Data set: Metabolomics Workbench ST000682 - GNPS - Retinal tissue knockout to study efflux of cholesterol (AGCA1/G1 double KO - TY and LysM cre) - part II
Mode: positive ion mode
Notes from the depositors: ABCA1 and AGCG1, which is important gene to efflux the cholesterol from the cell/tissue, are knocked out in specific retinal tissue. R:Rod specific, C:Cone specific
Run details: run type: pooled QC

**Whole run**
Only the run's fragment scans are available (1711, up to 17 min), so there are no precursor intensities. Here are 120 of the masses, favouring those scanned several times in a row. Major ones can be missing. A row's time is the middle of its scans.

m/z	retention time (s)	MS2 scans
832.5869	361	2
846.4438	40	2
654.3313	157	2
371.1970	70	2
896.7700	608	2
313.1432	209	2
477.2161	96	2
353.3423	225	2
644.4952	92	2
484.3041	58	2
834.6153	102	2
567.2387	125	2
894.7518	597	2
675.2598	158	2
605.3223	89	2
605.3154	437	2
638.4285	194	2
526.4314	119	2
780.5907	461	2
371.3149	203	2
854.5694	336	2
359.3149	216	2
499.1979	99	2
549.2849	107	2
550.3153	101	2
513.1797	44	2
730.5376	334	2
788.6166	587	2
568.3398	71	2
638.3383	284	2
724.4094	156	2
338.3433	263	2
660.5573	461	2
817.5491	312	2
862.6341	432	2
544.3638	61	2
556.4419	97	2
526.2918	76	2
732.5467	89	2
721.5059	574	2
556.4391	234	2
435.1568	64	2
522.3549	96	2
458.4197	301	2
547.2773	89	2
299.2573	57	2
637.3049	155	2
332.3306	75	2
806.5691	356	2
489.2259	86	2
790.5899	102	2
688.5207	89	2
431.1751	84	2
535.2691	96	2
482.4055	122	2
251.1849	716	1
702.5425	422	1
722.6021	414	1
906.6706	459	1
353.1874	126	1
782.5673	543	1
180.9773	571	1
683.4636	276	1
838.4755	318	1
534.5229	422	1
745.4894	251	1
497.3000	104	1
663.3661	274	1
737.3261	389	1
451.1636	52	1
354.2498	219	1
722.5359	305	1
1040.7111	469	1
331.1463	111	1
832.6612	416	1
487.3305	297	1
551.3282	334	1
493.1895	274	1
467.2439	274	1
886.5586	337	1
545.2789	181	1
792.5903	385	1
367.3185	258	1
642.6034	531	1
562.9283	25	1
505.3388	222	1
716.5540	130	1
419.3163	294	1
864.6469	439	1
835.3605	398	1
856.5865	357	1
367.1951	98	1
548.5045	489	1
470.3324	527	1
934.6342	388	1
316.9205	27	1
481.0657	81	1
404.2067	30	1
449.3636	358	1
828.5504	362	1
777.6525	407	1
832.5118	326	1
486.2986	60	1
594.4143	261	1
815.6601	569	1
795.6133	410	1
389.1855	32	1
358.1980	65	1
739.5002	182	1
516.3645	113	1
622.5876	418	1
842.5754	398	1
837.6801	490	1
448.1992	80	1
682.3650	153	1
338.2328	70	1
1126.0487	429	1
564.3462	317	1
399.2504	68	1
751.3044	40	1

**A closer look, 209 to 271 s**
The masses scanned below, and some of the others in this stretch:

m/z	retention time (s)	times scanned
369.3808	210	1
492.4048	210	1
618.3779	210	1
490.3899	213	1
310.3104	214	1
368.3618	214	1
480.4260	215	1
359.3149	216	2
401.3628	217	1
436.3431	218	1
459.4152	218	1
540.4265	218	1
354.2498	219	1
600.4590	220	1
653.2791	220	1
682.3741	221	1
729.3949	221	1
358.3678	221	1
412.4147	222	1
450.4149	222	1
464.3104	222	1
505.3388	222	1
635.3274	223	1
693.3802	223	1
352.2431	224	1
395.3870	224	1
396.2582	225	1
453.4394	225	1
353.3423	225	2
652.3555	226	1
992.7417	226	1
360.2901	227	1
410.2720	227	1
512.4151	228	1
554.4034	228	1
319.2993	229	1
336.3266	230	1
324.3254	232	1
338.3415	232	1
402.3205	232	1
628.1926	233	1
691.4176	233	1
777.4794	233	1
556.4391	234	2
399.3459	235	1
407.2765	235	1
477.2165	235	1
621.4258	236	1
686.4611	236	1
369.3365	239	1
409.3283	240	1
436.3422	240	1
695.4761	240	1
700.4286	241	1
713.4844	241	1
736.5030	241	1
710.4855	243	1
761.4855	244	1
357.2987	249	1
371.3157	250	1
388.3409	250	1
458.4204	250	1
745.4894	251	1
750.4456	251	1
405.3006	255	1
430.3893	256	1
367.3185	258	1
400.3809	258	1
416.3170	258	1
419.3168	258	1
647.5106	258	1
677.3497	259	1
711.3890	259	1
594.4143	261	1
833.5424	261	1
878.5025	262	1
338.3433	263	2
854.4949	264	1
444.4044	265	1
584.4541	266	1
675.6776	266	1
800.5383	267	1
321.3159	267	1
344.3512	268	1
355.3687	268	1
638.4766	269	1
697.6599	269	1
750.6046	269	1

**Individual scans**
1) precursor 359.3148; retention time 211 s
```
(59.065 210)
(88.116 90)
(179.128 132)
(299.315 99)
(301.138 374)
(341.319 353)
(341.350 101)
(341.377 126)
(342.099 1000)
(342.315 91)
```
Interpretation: Best ion formula, uncertain: C21H43O4+. A better scan would help confirm this.

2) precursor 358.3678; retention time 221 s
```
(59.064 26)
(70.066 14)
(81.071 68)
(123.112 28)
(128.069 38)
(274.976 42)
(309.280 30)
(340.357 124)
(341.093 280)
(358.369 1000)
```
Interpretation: Best ion formula, uncertain: C22H48NO2+.

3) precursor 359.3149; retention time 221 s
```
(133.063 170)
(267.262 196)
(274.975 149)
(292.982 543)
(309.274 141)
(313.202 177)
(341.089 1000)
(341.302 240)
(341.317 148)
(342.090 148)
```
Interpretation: Best ion formula, uncertain: C21H43O4+.

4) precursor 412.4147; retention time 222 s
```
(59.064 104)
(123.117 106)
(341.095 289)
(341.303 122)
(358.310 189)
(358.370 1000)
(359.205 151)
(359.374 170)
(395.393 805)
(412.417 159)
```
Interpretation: Best ion formula, uncertain: C26H54NO2+.

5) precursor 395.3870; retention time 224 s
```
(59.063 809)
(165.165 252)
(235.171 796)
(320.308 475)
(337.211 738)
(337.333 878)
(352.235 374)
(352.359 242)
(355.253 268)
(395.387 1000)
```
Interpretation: Low-mass fragments fit 165.165 C12H21+.

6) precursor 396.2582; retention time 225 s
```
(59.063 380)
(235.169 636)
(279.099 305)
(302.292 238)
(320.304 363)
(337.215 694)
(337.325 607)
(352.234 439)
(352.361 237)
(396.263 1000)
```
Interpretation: Not annotated.

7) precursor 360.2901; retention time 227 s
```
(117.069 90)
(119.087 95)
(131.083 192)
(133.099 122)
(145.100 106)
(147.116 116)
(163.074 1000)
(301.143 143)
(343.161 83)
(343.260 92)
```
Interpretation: The ion is C23H38NO2+. A better scan would help confirm this.

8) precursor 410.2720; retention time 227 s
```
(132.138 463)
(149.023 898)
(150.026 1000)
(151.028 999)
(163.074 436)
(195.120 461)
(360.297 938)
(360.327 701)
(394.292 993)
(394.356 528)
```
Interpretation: Low-mass fragments fit 132.138 C7H18NO+.

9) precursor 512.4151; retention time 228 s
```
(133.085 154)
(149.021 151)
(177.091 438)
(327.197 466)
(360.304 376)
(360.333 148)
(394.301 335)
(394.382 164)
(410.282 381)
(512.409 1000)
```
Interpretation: Unassigned.

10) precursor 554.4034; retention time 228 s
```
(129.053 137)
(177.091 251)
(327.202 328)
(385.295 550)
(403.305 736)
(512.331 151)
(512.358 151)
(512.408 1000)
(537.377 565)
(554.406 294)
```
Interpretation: Neutral losses: NH3 to 537.377, C3H6 to 512.358.

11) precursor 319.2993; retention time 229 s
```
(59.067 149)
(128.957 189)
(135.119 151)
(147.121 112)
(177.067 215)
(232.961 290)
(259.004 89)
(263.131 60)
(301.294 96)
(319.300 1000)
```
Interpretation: The ion is C22H39O+. This ion alone may not settle the call.

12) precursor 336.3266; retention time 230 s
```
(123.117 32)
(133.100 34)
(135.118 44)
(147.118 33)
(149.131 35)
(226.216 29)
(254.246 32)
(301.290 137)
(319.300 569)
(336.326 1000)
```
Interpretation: The ion is C22H42NO+. Estimated probability 0.97.
Peaks: 336.326 precursor; 319.300 C22H39O+; 301.290 C22H37+; 226.216 C14H28NO+; 147.118 C11H15+; 135.118 C10H15+; 123.117 C9H15+

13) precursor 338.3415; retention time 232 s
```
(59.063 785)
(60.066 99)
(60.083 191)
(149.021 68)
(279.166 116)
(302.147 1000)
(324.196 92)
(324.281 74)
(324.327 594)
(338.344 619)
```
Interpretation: Best ion formula, uncertain: C22H44NO+. A better scan would help confirm this. Some main peaks are unassigned, so the spectrum may be mixed.

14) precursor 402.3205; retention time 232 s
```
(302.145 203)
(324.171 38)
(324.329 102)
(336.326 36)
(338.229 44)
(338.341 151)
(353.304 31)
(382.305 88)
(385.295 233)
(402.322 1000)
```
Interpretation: Neutral losses: NH3 to 385.295.

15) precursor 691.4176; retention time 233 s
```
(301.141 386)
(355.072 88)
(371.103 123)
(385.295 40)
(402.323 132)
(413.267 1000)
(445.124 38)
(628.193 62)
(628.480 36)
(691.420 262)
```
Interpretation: Ion C40H60NaO8+, likely [M+Na]+ of C40H60O8; structure open. A better scan would help confirm this. Estimated probability 0.86.
Peaks: 691.420 precursor; 301.141 C16H22NaO4+
Ranked candidates for C40H60O8 [M+Na]+: CCC(C)C(=O)c1c(O)c(CC=C(C)C)c(O)c(C(CCCCC(C)C)c2c(O)c(CC=C(C)C)c(O)c(C(O)C(C)CC)c2O)c1O (in silico): 0.10; other: 0.90

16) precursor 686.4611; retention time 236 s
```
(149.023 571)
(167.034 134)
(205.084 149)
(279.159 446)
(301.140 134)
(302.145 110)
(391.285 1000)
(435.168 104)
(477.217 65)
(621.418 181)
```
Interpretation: Best ion formula, uncertain: C40H64NO8+. This ion alone may not settle the call. Estimated probability 0.66.
Peaks: 621.418 C39H57O6+; 391.285 C24H39O4+; 279.159 C16H23O4+; 167.034 C8H7O4+; 149.023 C8H5O3+

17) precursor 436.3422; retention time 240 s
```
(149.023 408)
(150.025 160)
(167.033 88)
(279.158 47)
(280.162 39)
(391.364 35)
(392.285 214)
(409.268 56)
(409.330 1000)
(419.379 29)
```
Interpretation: The ion is C26H46NO4+. Estimated probability 0.92. Likely class: Benzene and substituted derivatives.
Peaks: 409.330 C25H45O4+; 279.158 C16H23O4+; 149.023 C8H5O3+
Ranked candidates for C26H42O4 [M+NH4]+: Diisononyl phthalate, CC(C)CCCCCCOC(=O)c1ccccc1C(=O)OCCCCCCC(C)C: 0.29; Dinonyl phthalate, CCCCCCCCCOC(=O)c1ccccc1C(=O)OCCCCCCCCC: 0.08; Octyl decyl phthalate, CCCCCCCCCCOC(=O)c1ccccc1C(=O)OCCCCCCCC: 0.07; bis(2-ethylheptyl) benzene-1,2-dicarboxylate, CCCCCC(CC)COC(=O)c1ccccc1C(=O)OCC(CC)CCCCC: 0.05; 2-octadecoxycarbonylbenzoic acid, CCCCCCCCCCCCCCCCCCOC(=O)c1ccccc1C(=O)O: 0.04; other: 0.47

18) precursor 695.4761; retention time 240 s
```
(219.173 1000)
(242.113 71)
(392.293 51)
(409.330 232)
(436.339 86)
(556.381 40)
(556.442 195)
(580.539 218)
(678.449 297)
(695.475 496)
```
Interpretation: Best ion formula, uncertain: C40H63N4O6+. Estimated probability 0.67.
Peaks: 695.475 precursor; 678.449 C40H60N3O6+; 556.381 C37H50NO3+; 436.339 C21H46N3O6+; 242.113 C10H16N3O4+

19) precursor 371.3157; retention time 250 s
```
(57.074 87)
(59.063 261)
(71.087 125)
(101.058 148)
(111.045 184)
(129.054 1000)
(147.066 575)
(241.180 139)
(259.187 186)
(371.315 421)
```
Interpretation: The ion is C22H43O4+. This ion alone may not settle the call. Estimated probability 0.91.
Peaks: 371.315 precursor; 241.180 C14H25O3+; 147.066 C6H11O4+; 129.054 C6H9O3+; 111.045 C6H7O2+

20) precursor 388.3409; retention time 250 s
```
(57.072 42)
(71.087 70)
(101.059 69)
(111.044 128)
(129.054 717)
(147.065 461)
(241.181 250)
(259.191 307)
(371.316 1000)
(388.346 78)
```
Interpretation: Likely Di(2-ethylhexyl) adipate, CCCCC(CC)COC(=O)CCCCC(=O)OCC(CC)CCCC (C22H42O4, [M+NH4]+). Estimated probability 0.85.
Peaks: 388.346 precursor; 371.316 C22H43O4+; 259.191 C14H27O4+; 147.065 C6H11O4+; 129.054 C6H9O3+; 111.044 C6H7O2+; 101.059 C5H9O2+
Ranked candidates for C22H42O4 [M+NH4]+: Di(2-ethylhexyl) adipate, CCCCC(CC)COC(=O)CCCCC(=O)OCC(CC)CCCC: 0.85; Dioctyl adipate, CCCCCCCCOC(=O)CCCCC(=O)OCCCCCCCC: 0.07; other: 0.08

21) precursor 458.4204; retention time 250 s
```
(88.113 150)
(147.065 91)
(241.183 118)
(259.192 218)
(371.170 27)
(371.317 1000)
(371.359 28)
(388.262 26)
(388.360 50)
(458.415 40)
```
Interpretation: Ion C27H56NO4+, likely [M+NH4]+ of C27H52O4; structure open. Estimated probability 0.72. Likely class: Fatty Acyls.
Peaks: 388.360 C26H46NO+; 371.317 C22H43O4+; 259.192 C14H27O4+; 147.065 C6H11O4+
Ranked candidates for C27H52O4 [M+NH4]+: 1-O-hexadecyl 6-O-pentan-2-yl hexanedioate, CCCCCCCCCCCCCCCCOC(=O)CCCCC(=O)OC(C)CCC: 0.06; 1-O-hexadecyl 6-O-pentan-3-yl hexanedioate, CCCCCCCCCCCCCCCCOC(=O)CCCCC(=O)OC(CC)CC: 0.04; other: 0.90

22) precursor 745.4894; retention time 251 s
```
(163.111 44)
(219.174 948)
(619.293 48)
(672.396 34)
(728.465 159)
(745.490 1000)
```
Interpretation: [M+NH4]+ of C44H61N3O6; best candidate, uncertain: CC(C)(C)c1cc(Cn2c(=O)n(Cc3cc(C(C)(C)C)c(O)c(C(C)(C)C)c3)c(=O)n(Cc3cc(C(C)(C)C)c(O)c(C(C)(C)C)c3)c2=O)ccc1O. Estimated probability 0.67. Likely class: Benzene and substituted derivatives.
Peaks: 745.490 precursor; 728.465 C44H62N3O6+; 219.174 C15H23O+
Ranked candidates for C44H61N3O6 [M+NH4]+: CC(C)(C)c1cc(Cn2c(=O)n(Cc3cc(C(C)(C)C)c(O)c(C(C)(C)C)c3)c(=O)n(Cc3cc(C(C)(C)C)c(O)c(C(C)(C)C)c3)c2=O)ccc1O: 0.67; other: 0.33

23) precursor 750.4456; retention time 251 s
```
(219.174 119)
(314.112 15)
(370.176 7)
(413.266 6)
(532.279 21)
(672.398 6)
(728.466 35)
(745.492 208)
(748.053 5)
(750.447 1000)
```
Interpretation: Comes out with scan 22, and together they fit one molecule, C44H61N3O6, as [M+NH4]+ there and [M+Na]+ here. That would make the ion C44H61N3NaO6+.

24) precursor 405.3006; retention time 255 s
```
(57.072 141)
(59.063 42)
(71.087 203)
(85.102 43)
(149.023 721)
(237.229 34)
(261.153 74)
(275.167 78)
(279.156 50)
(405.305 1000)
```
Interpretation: Formula candidates: C25H41O4+, score 0.66. Top candidate: [M+H]+ of C25H40O4. Under C25H41O4+: assigned product ions: 149.023 C8H5O3+, 85.102 C6H13+, 71.087 C5H11+.

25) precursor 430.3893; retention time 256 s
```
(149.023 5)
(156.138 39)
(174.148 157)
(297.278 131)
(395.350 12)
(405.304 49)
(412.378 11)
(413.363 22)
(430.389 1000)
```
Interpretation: Ion C25H52NO4+, likely [M+H]+ of C25H51NO4; structure open. Estimated probability 0.96.
Peaks: 430.389 precursor; 413.363 C25H49O4+; 412.378 C25H50NO3+; 395.350 C25H47O3+; 297.278 C19H37O2+; 174.148 C9H20NO2+; 156.138 C9H18NO+
Ranked candidates for C25H51NO4 [M+H]+: CCCCCCCCCCCCCCCC(=O)OC(C)CN(CC(C)O)CC(C)O (in silico): 0.17; other: 0.83

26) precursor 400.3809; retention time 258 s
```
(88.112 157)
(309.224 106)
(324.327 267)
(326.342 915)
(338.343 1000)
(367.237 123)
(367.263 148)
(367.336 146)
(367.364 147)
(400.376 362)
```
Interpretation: Best ion formula, uncertain: C24H50NO3+. A better scan would help confirm this. Estimated probability 0.83.
Peaks: 400.376 precursor; 338.343 C22H44NO+; 326.342 C21H44NO+; 324.327 C21H42NO+; 88.112 C5H14N+

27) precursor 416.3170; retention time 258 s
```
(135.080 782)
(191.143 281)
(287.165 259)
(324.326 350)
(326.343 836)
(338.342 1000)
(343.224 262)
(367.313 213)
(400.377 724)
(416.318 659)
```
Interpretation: Best ion formula, uncertain: C26H42NO3+. Some main peaks are unassigned, so the spectrum may be mixed.

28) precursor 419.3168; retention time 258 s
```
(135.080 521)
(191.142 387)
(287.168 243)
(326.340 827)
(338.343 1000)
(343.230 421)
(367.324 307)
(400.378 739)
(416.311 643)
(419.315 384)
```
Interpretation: The ion is C26H43O4+. A better scan would help confirm this. Some main peaks are unassigned, so the spectrum may be mixed.

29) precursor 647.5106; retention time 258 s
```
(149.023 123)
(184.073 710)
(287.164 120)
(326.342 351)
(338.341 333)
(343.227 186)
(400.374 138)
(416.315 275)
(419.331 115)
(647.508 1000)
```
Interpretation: Fragments are those of a sphingomyelin. Mass fits SM 30:1;O2, C35H71N2O6P, as [M+H]+.
Peaks: 647.508 precursor; 419.331 C23H48O4P+; 338.341 C22H44NO+; 326.342 C21H44NO+; 287.164 C18H23O3+; 184.073 C5H15NO4P+; 149.023 C8H5O3+

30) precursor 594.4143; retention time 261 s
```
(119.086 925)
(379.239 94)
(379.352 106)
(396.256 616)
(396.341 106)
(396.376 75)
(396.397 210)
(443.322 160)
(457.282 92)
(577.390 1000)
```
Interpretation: Neutral losses: NH3 to 577.390. Low-mass fragments fit 119.086 C9H11+.

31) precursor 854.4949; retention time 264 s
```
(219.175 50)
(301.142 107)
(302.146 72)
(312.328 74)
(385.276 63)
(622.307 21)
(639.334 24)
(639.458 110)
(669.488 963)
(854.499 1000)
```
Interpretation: phosphatidylserine; PS 42:11; C48H72NO10P; [M+H]+. Sum composition; the individual chains are not resolved.
Peaks: 854.499 precursor; 385.276 C25H37O3+; 312.328 C20H42NO+; 219.175 C15H23O+

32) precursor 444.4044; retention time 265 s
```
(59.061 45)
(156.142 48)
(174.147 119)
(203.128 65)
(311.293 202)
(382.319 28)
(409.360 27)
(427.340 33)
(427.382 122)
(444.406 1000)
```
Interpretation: Best ion formula, uncertain: C26H54NO4+. A better scan would help confirm this.

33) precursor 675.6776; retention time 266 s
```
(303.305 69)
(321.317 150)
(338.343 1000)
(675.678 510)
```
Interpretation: The ion is C44H87N2O2+. Estimated probability 0.98.
Peaks: 675.678 precursor; 338.343 C22H44NO+; 321.317 C22H41O+; 303.305 C22H39+

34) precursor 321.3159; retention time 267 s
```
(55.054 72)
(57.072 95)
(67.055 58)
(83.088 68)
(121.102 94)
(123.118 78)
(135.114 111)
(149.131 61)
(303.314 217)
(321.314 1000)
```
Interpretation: Best ion formula, uncertain: C22H41O+. A better scan would help confirm this.

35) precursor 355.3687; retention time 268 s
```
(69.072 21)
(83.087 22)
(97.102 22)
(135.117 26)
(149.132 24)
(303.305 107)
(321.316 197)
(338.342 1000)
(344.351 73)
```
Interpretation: The ion is C22H47N2O+. Estimated probability 0.97.
Peaks: 338.342 C22H44NO+

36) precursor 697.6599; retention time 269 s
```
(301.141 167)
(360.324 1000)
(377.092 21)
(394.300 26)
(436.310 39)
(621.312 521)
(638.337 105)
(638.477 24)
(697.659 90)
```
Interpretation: The ion is C44H86N2NaO2+. A better scan would help confirm this. Estimated probability 0.90.
Peaks: 697.659 precursor; 360.324 C22H43NNaO+

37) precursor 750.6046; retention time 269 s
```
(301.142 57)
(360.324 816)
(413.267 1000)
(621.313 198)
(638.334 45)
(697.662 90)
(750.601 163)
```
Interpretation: Formula candidates: C48H80NO5+, score 0.29; C41H85NO8P+, score 0.11.

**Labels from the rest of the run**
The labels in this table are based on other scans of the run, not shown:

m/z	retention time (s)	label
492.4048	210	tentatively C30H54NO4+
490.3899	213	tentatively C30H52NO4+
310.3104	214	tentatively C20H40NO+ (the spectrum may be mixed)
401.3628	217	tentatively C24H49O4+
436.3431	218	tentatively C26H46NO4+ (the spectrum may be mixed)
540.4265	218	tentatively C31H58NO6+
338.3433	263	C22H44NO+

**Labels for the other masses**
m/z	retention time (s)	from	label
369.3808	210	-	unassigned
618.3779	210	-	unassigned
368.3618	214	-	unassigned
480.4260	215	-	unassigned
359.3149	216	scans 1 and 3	tentatively C21H43O4+
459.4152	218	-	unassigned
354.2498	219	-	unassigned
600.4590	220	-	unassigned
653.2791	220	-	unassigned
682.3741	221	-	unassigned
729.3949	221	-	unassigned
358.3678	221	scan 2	tentatively C22H48NO2+
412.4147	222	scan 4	tentatively C26H54NO2+
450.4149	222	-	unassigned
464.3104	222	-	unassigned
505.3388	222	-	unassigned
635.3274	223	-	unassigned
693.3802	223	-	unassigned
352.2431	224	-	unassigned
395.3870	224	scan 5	unassigned
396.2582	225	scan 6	unassigned
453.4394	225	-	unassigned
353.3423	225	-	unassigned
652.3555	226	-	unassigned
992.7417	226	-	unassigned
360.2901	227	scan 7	probably C23H38NO2+
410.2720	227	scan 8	unassigned
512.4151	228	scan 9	unassigned
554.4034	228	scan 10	unassigned
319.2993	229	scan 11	probably C22H39O+
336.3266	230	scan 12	C22H42NO+
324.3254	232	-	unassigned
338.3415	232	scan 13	tentatively C22H44NO+ (the spectrum may be mixed)
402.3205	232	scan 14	unassigned
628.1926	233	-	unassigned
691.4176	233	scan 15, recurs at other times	probably C40H60O8 [M+Na]+ (perhaps background, or a peak's tail)
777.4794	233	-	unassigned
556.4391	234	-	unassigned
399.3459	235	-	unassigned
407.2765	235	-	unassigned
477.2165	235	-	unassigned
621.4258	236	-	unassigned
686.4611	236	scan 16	tentatively C40H64NO8+
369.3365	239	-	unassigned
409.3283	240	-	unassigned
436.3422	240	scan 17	C26H46NO4+
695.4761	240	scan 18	tentatively C40H63N4O6+
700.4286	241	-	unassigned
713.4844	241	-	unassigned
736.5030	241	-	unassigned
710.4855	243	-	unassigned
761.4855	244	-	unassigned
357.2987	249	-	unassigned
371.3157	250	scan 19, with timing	probably [M+H]+ of the molecule that gives 388.3409 (likely Di(2-ethylhexyl) adipate), usually a lab contaminant
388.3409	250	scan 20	likely Di(2-ethylhexyl) adipate, C22H42O4 [M+NH4]+, usually a lab contaminant
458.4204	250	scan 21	probably C27H52O4 [M+NH4]+
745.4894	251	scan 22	tentatively CC(C)(C)c1cc(Cn2c(=O)n(Cc3cc(C(C)(C)C)c(O)c(C(C)(C)C)c3)c(=O)n(Cc3cc(C(C)(C)C)c(O)c(C(C)(C)C)c3)c2=O)ccc1O, C44H61N3O6 [M+NH4]+, usually a lab contaminant
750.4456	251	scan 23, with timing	probably [M+Na]+ of the molecule that gives 745.4894 (C44H61N3O6), usually a lab contaminant
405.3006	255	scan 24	unassigned
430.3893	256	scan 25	probably C25H51NO4 [M+H]+
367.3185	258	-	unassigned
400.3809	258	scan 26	tentatively C24H50NO3+
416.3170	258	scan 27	tentatively C26H42NO3+ (the spectrum may be mixed)
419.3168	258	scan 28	probably C26H43O4+ (the spectrum may be mixed)
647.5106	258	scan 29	SM 30:1;O2, C35H71N2O6P [M+H]+
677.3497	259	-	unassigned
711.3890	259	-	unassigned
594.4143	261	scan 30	unassigned
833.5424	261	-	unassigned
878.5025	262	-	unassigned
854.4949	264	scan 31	PS 42:11, C48H72NO10P [M+H]+
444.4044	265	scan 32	tentatively C26H54NO4+
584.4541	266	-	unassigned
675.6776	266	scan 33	C44H87N2O2+
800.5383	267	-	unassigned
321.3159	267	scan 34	tentatively C22H41O+
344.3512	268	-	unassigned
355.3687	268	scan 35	C22H47N2O+
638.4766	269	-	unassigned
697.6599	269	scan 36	probably C44H86N2NaO2+
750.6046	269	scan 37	unassigned

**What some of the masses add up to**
- At 250 s, 2 masses probably come from one molecule, likely Di(2-ethylhexyl) adipate (C22H42O4), usually a lab contaminant: 388.3409 [M+NH4]+ and 371.3157 [M+H]+.
- At 251 s, 2 masses probably come from one molecule, tentatively CC(C)(C)c1cc(Cn2c(=O)n(Cc3cc(C(C)(C)C)c(O)c(C(C)(C)C)c3)c(=O)n(Cc3cc(C(C)(C)C)c(O)c(C(C)(C)C)c3)c2=O)ccc1O (C44H61N3O6), usually a lab contaminant: 745.4894 [M+NH4]+ and 750.4456 [M+Na]+.